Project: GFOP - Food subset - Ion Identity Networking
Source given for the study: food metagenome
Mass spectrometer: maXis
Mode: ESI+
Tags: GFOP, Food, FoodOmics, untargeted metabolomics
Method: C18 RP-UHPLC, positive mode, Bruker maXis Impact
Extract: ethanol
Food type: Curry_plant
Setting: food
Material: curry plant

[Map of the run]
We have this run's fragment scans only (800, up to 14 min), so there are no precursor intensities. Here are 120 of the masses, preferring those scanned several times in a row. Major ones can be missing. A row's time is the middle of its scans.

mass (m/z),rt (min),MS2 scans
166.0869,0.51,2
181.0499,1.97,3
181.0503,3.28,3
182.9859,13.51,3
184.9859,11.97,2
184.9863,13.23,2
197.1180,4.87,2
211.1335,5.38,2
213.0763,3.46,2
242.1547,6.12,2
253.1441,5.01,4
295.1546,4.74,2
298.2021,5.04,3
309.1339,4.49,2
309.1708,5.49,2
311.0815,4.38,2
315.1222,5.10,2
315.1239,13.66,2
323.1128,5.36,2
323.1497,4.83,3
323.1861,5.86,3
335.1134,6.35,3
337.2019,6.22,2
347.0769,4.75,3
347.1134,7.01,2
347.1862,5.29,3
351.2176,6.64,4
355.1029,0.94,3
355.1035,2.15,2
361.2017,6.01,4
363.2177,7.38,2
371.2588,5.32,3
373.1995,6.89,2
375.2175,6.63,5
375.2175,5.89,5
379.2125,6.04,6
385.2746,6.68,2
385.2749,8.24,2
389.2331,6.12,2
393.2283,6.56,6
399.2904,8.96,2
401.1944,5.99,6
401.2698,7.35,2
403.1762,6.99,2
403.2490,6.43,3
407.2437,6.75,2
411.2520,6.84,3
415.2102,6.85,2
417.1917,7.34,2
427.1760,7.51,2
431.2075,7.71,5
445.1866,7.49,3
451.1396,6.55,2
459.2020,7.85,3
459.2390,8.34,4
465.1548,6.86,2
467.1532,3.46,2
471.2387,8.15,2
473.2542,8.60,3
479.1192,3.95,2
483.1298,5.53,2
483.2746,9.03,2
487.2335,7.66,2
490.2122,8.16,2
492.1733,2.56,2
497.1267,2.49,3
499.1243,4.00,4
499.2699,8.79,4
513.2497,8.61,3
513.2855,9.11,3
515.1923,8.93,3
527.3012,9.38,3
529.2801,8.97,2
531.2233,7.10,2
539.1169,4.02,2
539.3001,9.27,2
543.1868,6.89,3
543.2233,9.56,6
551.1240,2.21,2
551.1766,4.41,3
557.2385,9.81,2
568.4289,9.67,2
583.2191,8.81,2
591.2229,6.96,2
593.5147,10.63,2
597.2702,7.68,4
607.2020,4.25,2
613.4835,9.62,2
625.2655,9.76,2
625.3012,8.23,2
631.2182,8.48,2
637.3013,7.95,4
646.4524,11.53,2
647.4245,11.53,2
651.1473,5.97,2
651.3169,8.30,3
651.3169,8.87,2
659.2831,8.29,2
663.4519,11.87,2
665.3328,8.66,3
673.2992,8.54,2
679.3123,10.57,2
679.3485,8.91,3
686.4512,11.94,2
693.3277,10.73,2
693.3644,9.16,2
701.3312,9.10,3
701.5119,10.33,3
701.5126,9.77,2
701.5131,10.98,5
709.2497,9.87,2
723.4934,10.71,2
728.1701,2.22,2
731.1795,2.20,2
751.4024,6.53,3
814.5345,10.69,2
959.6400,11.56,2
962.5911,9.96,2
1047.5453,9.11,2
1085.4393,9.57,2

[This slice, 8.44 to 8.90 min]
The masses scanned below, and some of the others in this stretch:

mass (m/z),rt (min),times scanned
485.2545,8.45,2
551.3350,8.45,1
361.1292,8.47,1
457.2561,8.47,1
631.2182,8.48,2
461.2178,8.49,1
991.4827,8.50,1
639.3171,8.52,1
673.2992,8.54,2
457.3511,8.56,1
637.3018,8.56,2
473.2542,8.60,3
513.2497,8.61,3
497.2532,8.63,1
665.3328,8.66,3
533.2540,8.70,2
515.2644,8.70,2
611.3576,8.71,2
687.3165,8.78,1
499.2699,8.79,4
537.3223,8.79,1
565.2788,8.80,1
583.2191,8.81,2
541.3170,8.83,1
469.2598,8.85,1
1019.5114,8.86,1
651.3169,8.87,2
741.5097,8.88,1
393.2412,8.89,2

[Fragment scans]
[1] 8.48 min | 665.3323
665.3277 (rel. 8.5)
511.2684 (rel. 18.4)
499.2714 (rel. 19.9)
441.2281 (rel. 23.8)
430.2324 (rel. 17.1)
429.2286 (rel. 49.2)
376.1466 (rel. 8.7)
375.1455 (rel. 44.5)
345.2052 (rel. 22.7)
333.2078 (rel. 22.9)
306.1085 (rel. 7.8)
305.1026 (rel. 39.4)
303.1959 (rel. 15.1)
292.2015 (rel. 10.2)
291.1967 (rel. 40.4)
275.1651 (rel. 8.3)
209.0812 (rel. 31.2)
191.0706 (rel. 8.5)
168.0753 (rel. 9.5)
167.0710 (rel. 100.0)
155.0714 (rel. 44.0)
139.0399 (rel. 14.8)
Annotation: Likely formula C38H48O10 ([M+H]+, ion C38H49O10+).
Annotated peaks: m/z 139.0399 C7H7O3+; m/z 191.0706 C11H11O3+; m/z 209.0812 C11H13O4+; m/z 275.1651 C17H23O3+; m/z 291.1967 C18H27O3+; m/z 303.1959 C19H27O3+; m/z 305.1026 C16H17O6+; m/z 333.2078 C20H29O4+; m/z 345.2052 C21H29O4+; m/z 375.1455 C20H23O7+; m/z 429.2286 C25H33O6+; m/z 441.2281 C26H33O6+; m/z 499.2714 C29H39O7+; m/z 511.2684 C30H39O7+; m/z 665.3277 C38H49O10+ (precursor)

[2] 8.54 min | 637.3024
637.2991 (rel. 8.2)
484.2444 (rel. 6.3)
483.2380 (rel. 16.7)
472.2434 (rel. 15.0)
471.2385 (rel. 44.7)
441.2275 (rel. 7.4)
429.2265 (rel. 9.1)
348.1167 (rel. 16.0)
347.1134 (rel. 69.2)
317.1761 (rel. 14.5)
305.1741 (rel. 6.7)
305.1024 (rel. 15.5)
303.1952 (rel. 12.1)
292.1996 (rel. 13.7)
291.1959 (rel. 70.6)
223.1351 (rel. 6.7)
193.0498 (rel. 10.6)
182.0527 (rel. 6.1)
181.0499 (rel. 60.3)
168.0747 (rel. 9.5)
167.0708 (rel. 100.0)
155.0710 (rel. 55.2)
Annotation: No annotation.

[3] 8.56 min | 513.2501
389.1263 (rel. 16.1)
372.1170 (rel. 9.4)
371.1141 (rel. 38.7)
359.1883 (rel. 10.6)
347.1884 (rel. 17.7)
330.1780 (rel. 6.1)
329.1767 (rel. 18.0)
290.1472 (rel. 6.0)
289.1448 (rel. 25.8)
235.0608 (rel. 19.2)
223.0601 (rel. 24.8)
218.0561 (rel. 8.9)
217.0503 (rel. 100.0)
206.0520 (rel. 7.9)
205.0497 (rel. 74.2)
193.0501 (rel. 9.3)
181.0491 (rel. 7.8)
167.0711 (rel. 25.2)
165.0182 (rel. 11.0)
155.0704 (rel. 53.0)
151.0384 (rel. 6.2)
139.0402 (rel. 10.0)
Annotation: Likely formula C29H36O8 ([M+H]+, ion C29H37O8+).
Annotated peaks: m/z 139.0402 C7H7O3+; m/z 151.0384 C8H7O3+; m/z 165.0182 C8H5O4+; m/z 181.0491 C9H9O4+; m/z 193.0501 C10H9O4+; m/z 205.0497 C11H9O4+; m/z 217.0503 C12H9O4+; m/z 223.0601 C11H11O5+; m/z 235.0608 C12H11O5+; m/z 289.1448 C17H21O4+; m/z 329.1767 C20H25O4+; m/z 359.1883 C21H27O5+; m/z 371.1141 C20H19O7+; m/z 389.1263 C20H21O8+

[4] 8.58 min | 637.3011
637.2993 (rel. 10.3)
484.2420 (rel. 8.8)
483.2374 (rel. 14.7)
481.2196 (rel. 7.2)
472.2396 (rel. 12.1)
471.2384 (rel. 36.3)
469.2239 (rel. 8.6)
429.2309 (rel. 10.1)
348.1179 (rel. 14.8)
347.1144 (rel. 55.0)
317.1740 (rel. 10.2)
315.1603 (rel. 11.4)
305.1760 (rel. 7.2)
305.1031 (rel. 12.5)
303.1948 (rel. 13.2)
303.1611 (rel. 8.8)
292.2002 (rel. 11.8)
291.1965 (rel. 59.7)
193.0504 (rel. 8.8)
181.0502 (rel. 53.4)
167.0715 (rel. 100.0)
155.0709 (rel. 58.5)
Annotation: Unknown.

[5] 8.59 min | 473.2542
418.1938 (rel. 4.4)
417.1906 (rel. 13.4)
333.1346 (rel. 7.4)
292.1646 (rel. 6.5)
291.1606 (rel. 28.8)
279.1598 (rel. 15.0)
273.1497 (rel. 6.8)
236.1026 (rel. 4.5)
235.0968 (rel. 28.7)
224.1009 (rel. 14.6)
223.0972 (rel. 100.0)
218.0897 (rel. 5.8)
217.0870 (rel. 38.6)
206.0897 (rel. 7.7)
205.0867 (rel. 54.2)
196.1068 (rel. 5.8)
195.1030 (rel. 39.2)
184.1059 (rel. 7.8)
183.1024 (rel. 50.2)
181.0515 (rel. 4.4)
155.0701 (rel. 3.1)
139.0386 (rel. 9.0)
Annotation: Likely formula C27H36O7 ([M+H]+, ion C27H37O7+).
Annotated peaks: m/z 139.0386 C7H7O3+; m/z 183.1024 C10H15O3+; m/z 195.1030 C11H15O3+; m/z 205.0867 C12H13O3+; m/z 217.0870 C13H13O3+; m/z 223.0972 C12H15O4+; m/z 235.0968 C13H15O4+; m/z 273.1497 C17H21O3+; m/z 279.1598 C16H23O4+; m/z 291.1606 C17H23O4+; m/z 333.1346 C18H21O6+; m/z 417.1906 C23H29O7+

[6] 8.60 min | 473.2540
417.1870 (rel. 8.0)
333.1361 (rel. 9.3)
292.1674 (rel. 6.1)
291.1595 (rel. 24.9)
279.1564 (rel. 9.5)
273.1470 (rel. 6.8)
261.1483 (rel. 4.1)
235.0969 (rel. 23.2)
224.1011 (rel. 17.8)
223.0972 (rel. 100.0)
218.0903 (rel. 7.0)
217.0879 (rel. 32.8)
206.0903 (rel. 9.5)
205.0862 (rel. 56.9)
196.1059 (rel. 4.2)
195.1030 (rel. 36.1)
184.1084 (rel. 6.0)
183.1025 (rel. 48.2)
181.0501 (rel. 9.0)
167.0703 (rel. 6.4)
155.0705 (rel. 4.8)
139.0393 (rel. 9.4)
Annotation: Likely formula C27H36O7 ([M+H]+, ion C27H37O7+).
Annotated peaks: m/z 139.0393 C7H7O3+; m/z 181.0501 C9H9O4+; m/z 183.1025 C10H15O3+; m/z 195.1030 C11H15O3+; m/z 205.0862 C12H13O3+; m/z 223.0972 C12H15O4+; m/z 235.0969 C13H15O4+; m/z 261.1483 C16H21O3+; m/z 291.1595 C17H23O4+

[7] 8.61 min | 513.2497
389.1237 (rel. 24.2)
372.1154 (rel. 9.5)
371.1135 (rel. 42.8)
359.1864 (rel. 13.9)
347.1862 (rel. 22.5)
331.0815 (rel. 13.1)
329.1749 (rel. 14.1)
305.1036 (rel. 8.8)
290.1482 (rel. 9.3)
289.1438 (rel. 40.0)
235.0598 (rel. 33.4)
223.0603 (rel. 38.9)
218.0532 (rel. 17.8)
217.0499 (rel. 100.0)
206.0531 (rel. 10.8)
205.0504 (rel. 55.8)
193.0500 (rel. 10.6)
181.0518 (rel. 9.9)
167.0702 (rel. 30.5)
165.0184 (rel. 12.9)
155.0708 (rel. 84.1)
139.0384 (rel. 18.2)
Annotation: Likely formula C29H36O8 ([M+H]+, ion C29H37O8+).
Annotated peaks: m/z 139.0384 C7H7O3+; m/z 165.0184 C8H5O4+; m/z 193.0500 C10H9O4+; m/z 205.0504 C11H9O4+; m/z 217.0499 C12H9O4+; m/z 223.0603 C11H11O5+; m/z 235.0598 C12H11O5+; m/z 289.1438 C17H21O4+; m/z 305.1036 C16H17O6+; m/z 329.1749 C20H25O4+; m/z 331.0815 C17H15O7+; m/z 347.1862 C20H27O5+; m/z 359.1864 C21H27O5+; m/z 371.1135 C20H19O7+; m/z 389.1237 C20H21O8+

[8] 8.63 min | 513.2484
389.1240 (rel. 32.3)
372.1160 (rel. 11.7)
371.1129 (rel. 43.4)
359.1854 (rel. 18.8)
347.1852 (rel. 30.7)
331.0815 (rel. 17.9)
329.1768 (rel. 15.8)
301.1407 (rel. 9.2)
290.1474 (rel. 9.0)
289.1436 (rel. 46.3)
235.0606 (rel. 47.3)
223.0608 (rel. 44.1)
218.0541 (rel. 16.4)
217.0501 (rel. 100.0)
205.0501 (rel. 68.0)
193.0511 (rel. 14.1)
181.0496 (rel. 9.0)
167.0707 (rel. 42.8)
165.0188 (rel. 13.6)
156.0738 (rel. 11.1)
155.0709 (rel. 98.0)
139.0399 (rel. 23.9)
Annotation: Likely formula C29H36O8 ([M+H]+, ion C29H37O8+).
Annotated peaks: m/z 139.0399 C7H7O3+; m/z 165.0188 C8H5O4+; m/z 181.0496 C9H9O4+; m/z 193.0511 C10H9O4+; m/z 205.0501 C11H9O4+; m/z 217.0501 C12H9O4+; m/z 223.0608 C11H11O5+; m/z 235.0606 C12H11O5+; m/z 289.1436 C17H21O4+; m/z 329.1768 C20H25O4+; m/z 331.0815 C17H15O7+; m/z 347.1852 C20H27O5+; m/z 359.1854 C21H27O5+; m/z 371.1129 C20H19O7+; m/z 389.1240 C20H21O8+

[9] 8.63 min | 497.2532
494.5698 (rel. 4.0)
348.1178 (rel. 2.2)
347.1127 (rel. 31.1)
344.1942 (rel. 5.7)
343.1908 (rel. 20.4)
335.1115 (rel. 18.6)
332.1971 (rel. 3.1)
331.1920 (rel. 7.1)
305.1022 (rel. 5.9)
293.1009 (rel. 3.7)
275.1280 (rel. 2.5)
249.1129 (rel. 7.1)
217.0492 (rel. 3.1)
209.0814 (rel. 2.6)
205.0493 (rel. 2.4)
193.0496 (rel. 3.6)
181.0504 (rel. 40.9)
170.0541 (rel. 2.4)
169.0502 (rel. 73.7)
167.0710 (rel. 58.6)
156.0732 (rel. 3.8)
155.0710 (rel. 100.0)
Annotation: Tentative composition C29H37O7+.
Ranked candidates for C29H36O7 [M+H]+: CCc1oc(=O)c(Cc2c(O)c3c(c(C(=O)C(C)C)c2O)OC(C)(CCC=C(C)C)C=C3)c(O)c1C 7%; CCc1oc(=O)c(Cc2c(O)c(C(=O)C(C)C)c(O)c3c2OC2(C)CCC4C2C3C4(C)C)c(O)c1C 6%; something else 87%
Annotated peaks: m/z 169.0502 C8H9O4+; m/z 181.0504 C9H9O4+; m/z 249.1129 C14H17O4+; m/z 305.1022 C16H17O6+; m/z 331.1920 C20H27O4+; m/z 335.1115 C17H19O7+; m/z 343.1908 C21H27O4+; m/z 347.1127 C18H19O7+

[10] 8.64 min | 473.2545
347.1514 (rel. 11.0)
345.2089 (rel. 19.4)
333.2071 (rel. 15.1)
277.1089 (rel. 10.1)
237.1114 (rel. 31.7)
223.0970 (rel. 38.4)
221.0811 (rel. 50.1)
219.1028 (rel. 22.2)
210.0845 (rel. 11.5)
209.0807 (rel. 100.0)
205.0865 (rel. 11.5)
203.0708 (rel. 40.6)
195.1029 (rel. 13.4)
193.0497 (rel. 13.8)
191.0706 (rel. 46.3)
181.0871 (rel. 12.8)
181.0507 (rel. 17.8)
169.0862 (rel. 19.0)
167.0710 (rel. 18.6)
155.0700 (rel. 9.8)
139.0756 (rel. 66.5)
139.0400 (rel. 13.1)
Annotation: Likely formula C27H36O7 ([M+H]+, ion C27H37O7+).
Annotated peaks: m/z 139.0400 C7H7O3+; m/z 139.0756 C8H11O2+; m/z 169.0862 C9H13O3+; m/z 181.0507 C9H9O4+; m/z 181.0871 C10H13O3+; m/z 191.0706 C11H11O3+; m/z 193.0497 C10H9O4+; m/z 195.1029 C11H15O3+; m/z 203.0708 C12H11O3+; m/z 205.0865 C12H13O3+; m/z 209.0807 C11H13O4+; m/z 219.1028 C13H15O3+; m/z 221.0811 C12H13O4+; m/z 223.0970 C12H15O4+; m/z 237.1114 C13H17O4+; m/z 277.1089 C15H17O5+; m/z 333.2071 C20H29O4+; m/z 347.1514 C19H23O6+

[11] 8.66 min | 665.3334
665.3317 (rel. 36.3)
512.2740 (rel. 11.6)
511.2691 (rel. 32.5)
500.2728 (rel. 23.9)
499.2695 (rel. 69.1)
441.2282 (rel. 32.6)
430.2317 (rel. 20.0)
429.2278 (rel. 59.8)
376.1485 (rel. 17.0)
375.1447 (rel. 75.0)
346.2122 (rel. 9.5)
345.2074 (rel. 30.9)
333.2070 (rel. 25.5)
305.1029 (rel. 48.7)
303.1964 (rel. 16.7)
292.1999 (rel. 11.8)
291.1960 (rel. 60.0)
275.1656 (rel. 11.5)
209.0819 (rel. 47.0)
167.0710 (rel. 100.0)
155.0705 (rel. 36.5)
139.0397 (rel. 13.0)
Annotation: Likely formula C38H48O10 ([M+H]+, ion C38H49O10+).
Annotated peaks: m/z 139.0397 C7H7O3+; m/z 209.0819 C11H13O4+; m/z 275.1656 C17H23O3+; m/z 291.1960 C18H27O3+; m/z 303.1964 C19H27O3+; m/z 305.1029 C16H17O6+; m/z 333.2070 C20H29O4+; m/z 345.2074 C21H29O4+; m/z 375.1447 C20H23O7+; m/z 429.2278 C25H33O6+; m/z 441.2282 C26H33O6+; m/z 499.2695 C29H39O7+; m/z 511.2691 C30H39O7+; m/z 665.3317 C38H49O10+ (precursor)

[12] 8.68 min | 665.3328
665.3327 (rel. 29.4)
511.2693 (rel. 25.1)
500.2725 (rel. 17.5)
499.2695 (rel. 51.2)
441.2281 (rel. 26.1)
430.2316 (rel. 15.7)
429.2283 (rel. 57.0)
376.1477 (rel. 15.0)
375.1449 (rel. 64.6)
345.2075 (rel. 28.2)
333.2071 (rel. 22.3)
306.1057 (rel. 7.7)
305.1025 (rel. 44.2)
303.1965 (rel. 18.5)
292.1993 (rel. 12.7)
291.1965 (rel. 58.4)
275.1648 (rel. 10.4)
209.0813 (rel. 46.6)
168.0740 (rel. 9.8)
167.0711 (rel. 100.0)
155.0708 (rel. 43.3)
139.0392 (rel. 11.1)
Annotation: Likely formula C38H48O10 ([M+H]+, ion C38H49O10+).
Annotated peaks: m/z 139.0392 C7H7O3+; m/z 209.0813 C11H13O4+; m/z 275.1648 C17H23O3+; m/z 291.1965 C18H27O3+; m/z 303.1965 C19H27O3+; m/z 305.1025 C16H17O6+; m/z 333.2071 C20H29O4+; m/z 345.2075 C21H29O4+; m/z 375.1449 C20H23O7+; m/z 429.2283 C25H33O6+; m/z 441.2281 C26H33O6+; m/z 499.2695 C29H39O7+; m/z 511.2693 C30H39O7+; m/z 665.3327 C38H49O10+ (precursor)

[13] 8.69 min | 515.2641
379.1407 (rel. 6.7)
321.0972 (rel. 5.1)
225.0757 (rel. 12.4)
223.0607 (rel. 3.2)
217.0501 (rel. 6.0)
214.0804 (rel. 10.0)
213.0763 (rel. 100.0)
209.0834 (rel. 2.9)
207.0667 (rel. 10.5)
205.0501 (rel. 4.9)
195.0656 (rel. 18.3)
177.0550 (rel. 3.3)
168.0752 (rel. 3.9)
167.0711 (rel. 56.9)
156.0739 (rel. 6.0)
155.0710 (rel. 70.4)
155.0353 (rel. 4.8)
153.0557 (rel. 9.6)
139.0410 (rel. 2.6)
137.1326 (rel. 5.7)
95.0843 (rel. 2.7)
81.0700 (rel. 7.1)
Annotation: Likely formula C29H38O8 ([M+H]+, ion C29H39O8+).
Annotated peaks: m/z 81.0700 C6H9+; m/z 137.1326 C10H17+; m/z 153.0557 C8H9O3+; m/z 195.0656 C10H11O4+; m/z 205.0501 C11H9O4+; m/z 207.0667 C11H11O4+; m/z 213.0763 C10H13O5+; m/z 217.0501 C12H9O4+; m/z 225.0757 C11H13O5+; m/z 321.0972 C16H17O7+; m/z 379.1407 C19H23O8+

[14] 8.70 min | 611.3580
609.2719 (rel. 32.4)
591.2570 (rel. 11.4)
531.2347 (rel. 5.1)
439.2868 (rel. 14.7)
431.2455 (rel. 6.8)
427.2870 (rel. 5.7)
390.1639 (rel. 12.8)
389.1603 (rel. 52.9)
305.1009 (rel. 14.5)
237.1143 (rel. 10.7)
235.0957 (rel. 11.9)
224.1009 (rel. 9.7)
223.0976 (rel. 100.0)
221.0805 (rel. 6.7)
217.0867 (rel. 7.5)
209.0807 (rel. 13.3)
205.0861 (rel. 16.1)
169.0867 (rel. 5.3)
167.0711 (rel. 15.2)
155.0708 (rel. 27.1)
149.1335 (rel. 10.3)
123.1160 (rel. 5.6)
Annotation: Tentative composition C36H51O8+.
Annotated peaks: m/z 149.1335 C11H17+; m/z 169.0867 C9H13O3+; m/z 205.0861 C12H13O3+; m/z 209.0807 C11H13O4+; m/z 217.0867 C13H13O3+; m/z 221.0805 C12H13O4+; m/z 223.0976 C12H15O4+; m/z 235.0957 C13H15O4+; m/z 305.1009 C16H17O6+; m/z 389.1603 C21H25O7+; m/z 427.2870 C27H39O4+; m/z 431.2455 C25H35O6+; m/z 439.2868 C28H39O4+

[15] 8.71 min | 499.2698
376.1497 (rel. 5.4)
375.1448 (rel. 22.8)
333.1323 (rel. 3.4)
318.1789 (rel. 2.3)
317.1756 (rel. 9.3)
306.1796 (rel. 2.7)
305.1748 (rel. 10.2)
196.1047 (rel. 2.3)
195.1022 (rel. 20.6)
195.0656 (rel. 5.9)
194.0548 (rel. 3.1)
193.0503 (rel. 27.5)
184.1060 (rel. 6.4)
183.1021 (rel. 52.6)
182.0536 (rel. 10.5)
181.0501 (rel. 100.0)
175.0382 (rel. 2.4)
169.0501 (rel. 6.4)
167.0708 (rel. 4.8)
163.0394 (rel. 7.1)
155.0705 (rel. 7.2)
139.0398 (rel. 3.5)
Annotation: [M+H]+ of C29H38O7; a weak lead is CCc1oc(=O)c(Cc2c(O)c(CC=C(C)CCC=C(C)C)c(O)c(C(=O)C(C)C)c2O)c(O)c1C or something close to it.
Annotated peaks: m/z 163.0394 C9H7O3+; m/z 169.0501 C8H9O4+; m/z 181.0501 C9H9O4+; m/z 183.1021 C10H15O3+; m/z 193.0503 C10H9O4+; m/z 195.0656 C10H11O4+; m/z 195.1022 C11H15O3+; m/z 305.1748 C18H25O4+; m/z 317.1756 C19H25O4+; m/z 375.1448 C20H23O7+

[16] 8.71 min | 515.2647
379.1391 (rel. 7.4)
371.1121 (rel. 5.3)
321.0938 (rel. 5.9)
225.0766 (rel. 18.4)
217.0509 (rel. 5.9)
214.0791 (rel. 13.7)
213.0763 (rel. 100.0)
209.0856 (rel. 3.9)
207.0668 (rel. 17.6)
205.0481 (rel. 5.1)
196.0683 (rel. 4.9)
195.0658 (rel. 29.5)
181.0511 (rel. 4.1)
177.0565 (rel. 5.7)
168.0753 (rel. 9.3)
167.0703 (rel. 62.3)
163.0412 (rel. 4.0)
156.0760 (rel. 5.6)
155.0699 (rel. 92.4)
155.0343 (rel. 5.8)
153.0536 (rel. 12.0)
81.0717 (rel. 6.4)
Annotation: Likely formula C29H38O8 ([M+H]+, ion C29H39O8+).
Annotated peaks: m/z 155.0343 C7H7O4+; m/z 195.0658 C10H11O4+; m/z 207.0668 C11H11O4+; m/z 213.0763 C10H13O5+; m/z 217.0509 C12H9O4+; m/z 225.0766 C11H13O5+; m/z 371.1121 C20H19O7+; m/z 379.1391 C19H23O8+

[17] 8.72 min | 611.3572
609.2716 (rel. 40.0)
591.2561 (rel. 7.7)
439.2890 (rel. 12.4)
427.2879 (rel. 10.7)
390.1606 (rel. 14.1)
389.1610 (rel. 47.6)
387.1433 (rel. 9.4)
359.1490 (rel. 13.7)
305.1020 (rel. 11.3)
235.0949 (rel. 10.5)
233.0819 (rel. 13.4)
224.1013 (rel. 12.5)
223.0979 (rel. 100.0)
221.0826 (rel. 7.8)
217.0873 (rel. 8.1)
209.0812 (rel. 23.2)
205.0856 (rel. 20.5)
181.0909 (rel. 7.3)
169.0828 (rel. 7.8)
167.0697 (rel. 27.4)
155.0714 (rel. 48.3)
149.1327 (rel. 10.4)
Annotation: Tentative composition C36H51O8+.
Annotated peaks: m/z 149.1327 C11H17+; m/z 205.0856 C12H13O3+; m/z 209.0812 C11H13O4+; m/z 217.0873 C13H13O3+; m/z 221.0826 C12H13O4+; m/z 223.0979 C12H15O4+; m/z 233.0819 C13H13O4+; m/z 305.1020 C16H17O6+; m/z 359.1490 C20H23O6+; m/z 387.1433 C21H23O7+; m/z 389.1610 C21H25O7+

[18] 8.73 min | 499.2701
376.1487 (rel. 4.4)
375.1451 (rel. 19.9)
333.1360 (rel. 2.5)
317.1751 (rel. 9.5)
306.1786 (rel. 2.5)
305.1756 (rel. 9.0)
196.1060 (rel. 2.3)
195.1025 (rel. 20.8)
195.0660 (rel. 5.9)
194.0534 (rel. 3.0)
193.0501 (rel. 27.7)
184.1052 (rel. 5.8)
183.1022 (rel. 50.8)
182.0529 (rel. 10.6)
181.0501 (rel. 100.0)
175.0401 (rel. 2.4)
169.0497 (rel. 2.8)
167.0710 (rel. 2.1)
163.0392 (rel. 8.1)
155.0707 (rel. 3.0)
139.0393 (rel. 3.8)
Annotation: [M+H]+ of C29H38O7; a weak lead is CCc1oc(=O)c(Cc2c(O)c(CC=C(C)CCC=C(C)C)c(O)c(C(=O)C(C)C)c2O)c(O)c1C or something close to it.
Annotated peaks: m/z 163.0392 C9H7O3+; m/z 181.0501 C9H9O4+; m/z 183.1022 C10H15O3+; m/z 193.0501 C10H9O4+; m/z 195.0660 C10H11O4+; m/z 195.1025 C11H15O3+; m/z 305.1756 C18H25O4+; m/z 317.1751 C19H25O4+; m/z 375.1451 C20H23O7+

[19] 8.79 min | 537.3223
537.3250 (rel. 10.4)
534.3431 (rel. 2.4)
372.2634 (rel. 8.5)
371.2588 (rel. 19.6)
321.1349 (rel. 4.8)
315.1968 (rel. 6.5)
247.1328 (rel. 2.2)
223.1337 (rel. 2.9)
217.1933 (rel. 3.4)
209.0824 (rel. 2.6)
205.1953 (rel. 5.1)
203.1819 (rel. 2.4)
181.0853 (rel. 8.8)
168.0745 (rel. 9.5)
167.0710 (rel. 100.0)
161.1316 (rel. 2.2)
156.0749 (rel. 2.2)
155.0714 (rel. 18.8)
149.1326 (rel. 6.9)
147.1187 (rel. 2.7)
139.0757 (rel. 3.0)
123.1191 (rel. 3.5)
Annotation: Small ions: 149.1326 C11H17+.

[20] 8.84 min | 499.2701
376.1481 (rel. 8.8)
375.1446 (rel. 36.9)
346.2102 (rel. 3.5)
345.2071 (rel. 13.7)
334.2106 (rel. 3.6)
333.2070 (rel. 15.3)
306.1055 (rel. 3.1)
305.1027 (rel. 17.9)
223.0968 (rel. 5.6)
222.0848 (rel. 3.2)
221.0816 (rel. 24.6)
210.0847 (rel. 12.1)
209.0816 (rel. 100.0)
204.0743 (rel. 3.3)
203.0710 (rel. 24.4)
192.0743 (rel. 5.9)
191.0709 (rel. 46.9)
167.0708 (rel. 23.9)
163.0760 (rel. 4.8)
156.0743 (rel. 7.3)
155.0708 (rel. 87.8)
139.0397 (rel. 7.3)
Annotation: [M+H]+ of C29H38O7; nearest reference C(C)(C)=CCCC(C)=CCc1c(O)c(Cc2c(O)c(C)c(CC)oc2=O)c(O)c(C(=O)C(C)C)c1O, or a close isomer.
Annotated peaks: m/z 139.0397 C7H7O3+; m/z 191.0709 C11H11O3+; m/z 209.0816 C11H13O4+; m/z 221.0816 C12H13O4+; m/z 223.0968 C12H15O4+; m/z 305.1027 C16H17O6+; m/z 333.2070 C20H29O4+; m/z 345.2071 C21H29O4+; m/z 375.1446 C20H23O7+

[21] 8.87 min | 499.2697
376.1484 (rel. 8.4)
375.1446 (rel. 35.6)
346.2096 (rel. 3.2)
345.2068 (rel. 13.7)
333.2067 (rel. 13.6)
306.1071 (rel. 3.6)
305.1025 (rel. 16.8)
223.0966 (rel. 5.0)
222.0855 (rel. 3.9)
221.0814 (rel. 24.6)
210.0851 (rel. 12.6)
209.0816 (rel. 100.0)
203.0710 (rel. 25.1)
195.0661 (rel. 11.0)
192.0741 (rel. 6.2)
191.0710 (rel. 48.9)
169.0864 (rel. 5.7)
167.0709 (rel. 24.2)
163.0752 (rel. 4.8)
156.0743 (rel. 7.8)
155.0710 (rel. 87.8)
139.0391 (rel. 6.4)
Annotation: Level 3: C29H38O7 | [M+H]+ | CCc1oc(=O)c(Cc2c(O)c(CC=C(C)CCC=C(C)C)c(O)c(C(=O)C(C)C)c2O)c(O)c1C or isomer.
Annotated peaks: m/z 139.0391 C7H7O3+; m/z 191.0710 C11H11O3+; m/z 209.0816 C11H13O4+; m/z 221.0814 C12H13O4+; m/z 223.0966 C12H15O4+; m/z 305.1025 C16H17O6+; m/z 333.2067 C20H29O4+; m/z 345.2068 C21H29O4+; m/z 375.1446 C20H23O7+

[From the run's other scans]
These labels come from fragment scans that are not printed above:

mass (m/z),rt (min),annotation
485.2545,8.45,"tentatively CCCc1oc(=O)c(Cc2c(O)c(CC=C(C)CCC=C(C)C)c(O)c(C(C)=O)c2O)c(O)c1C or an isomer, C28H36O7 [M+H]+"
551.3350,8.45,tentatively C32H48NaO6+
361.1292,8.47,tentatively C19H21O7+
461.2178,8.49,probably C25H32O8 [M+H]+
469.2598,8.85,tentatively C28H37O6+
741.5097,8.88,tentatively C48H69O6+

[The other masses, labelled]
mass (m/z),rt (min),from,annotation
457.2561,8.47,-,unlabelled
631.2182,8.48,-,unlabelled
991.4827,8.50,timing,probably [2M+Na]+ of the molecule that gives 485.2545 (C28H36O7)
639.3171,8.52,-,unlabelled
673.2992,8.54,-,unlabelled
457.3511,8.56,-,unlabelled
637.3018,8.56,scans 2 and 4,unlabelled
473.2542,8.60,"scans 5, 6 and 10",probably C27H36O7 [M+H]+
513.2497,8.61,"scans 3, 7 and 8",probably C29H36O8 [M+H]+
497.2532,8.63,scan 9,tentatively C29H37O7+
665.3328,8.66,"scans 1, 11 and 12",probably C38H48O10 [M+H]+
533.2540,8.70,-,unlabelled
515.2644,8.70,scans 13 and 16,probably C29H38O8 [M+H]+
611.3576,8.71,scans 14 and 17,tentatively C36H51O8+
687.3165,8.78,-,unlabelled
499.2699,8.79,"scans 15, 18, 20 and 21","tentatively CCc1oc(=O)c(Cc2c(O)c(CC=C(C)CCC=C(C)C)c(O)c(C(=O)C(C)C)c2O)c(O)c1C or an isomer, C29H38O7 [M+H]+"
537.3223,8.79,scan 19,unlabelled
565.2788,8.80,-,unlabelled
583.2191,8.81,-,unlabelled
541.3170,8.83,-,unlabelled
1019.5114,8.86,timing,probably [2M+Na]+ of the molecule that gives 499.2699 (C29H38O7)
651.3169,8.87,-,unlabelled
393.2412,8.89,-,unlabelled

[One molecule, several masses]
- At 8.45 min, 2 masses probably come from one molecule, tentatively CCCc1oc(=O)c(Cc2c(O)c(CC=C(C)CCC=C(C)C)c(O)c(C(C)=O)c2O)c(O)c1C or an isomer (C28H36O7): 485.2545 [M+H]+ and 991.4827 [2M+Na]+.
- At 8.79 min, 2 masses probably come from one molecule, tentatively CCc1oc(=O)c(Cc2c(O)c(CC=C(C)CCC=C(C)C)c(O)c(C(=O)C(C)C)c2O)c(O)c1C or an isomer (C29H38O7): 499.2699 [M+H]+ and 1019.5114 [2M+Na]+.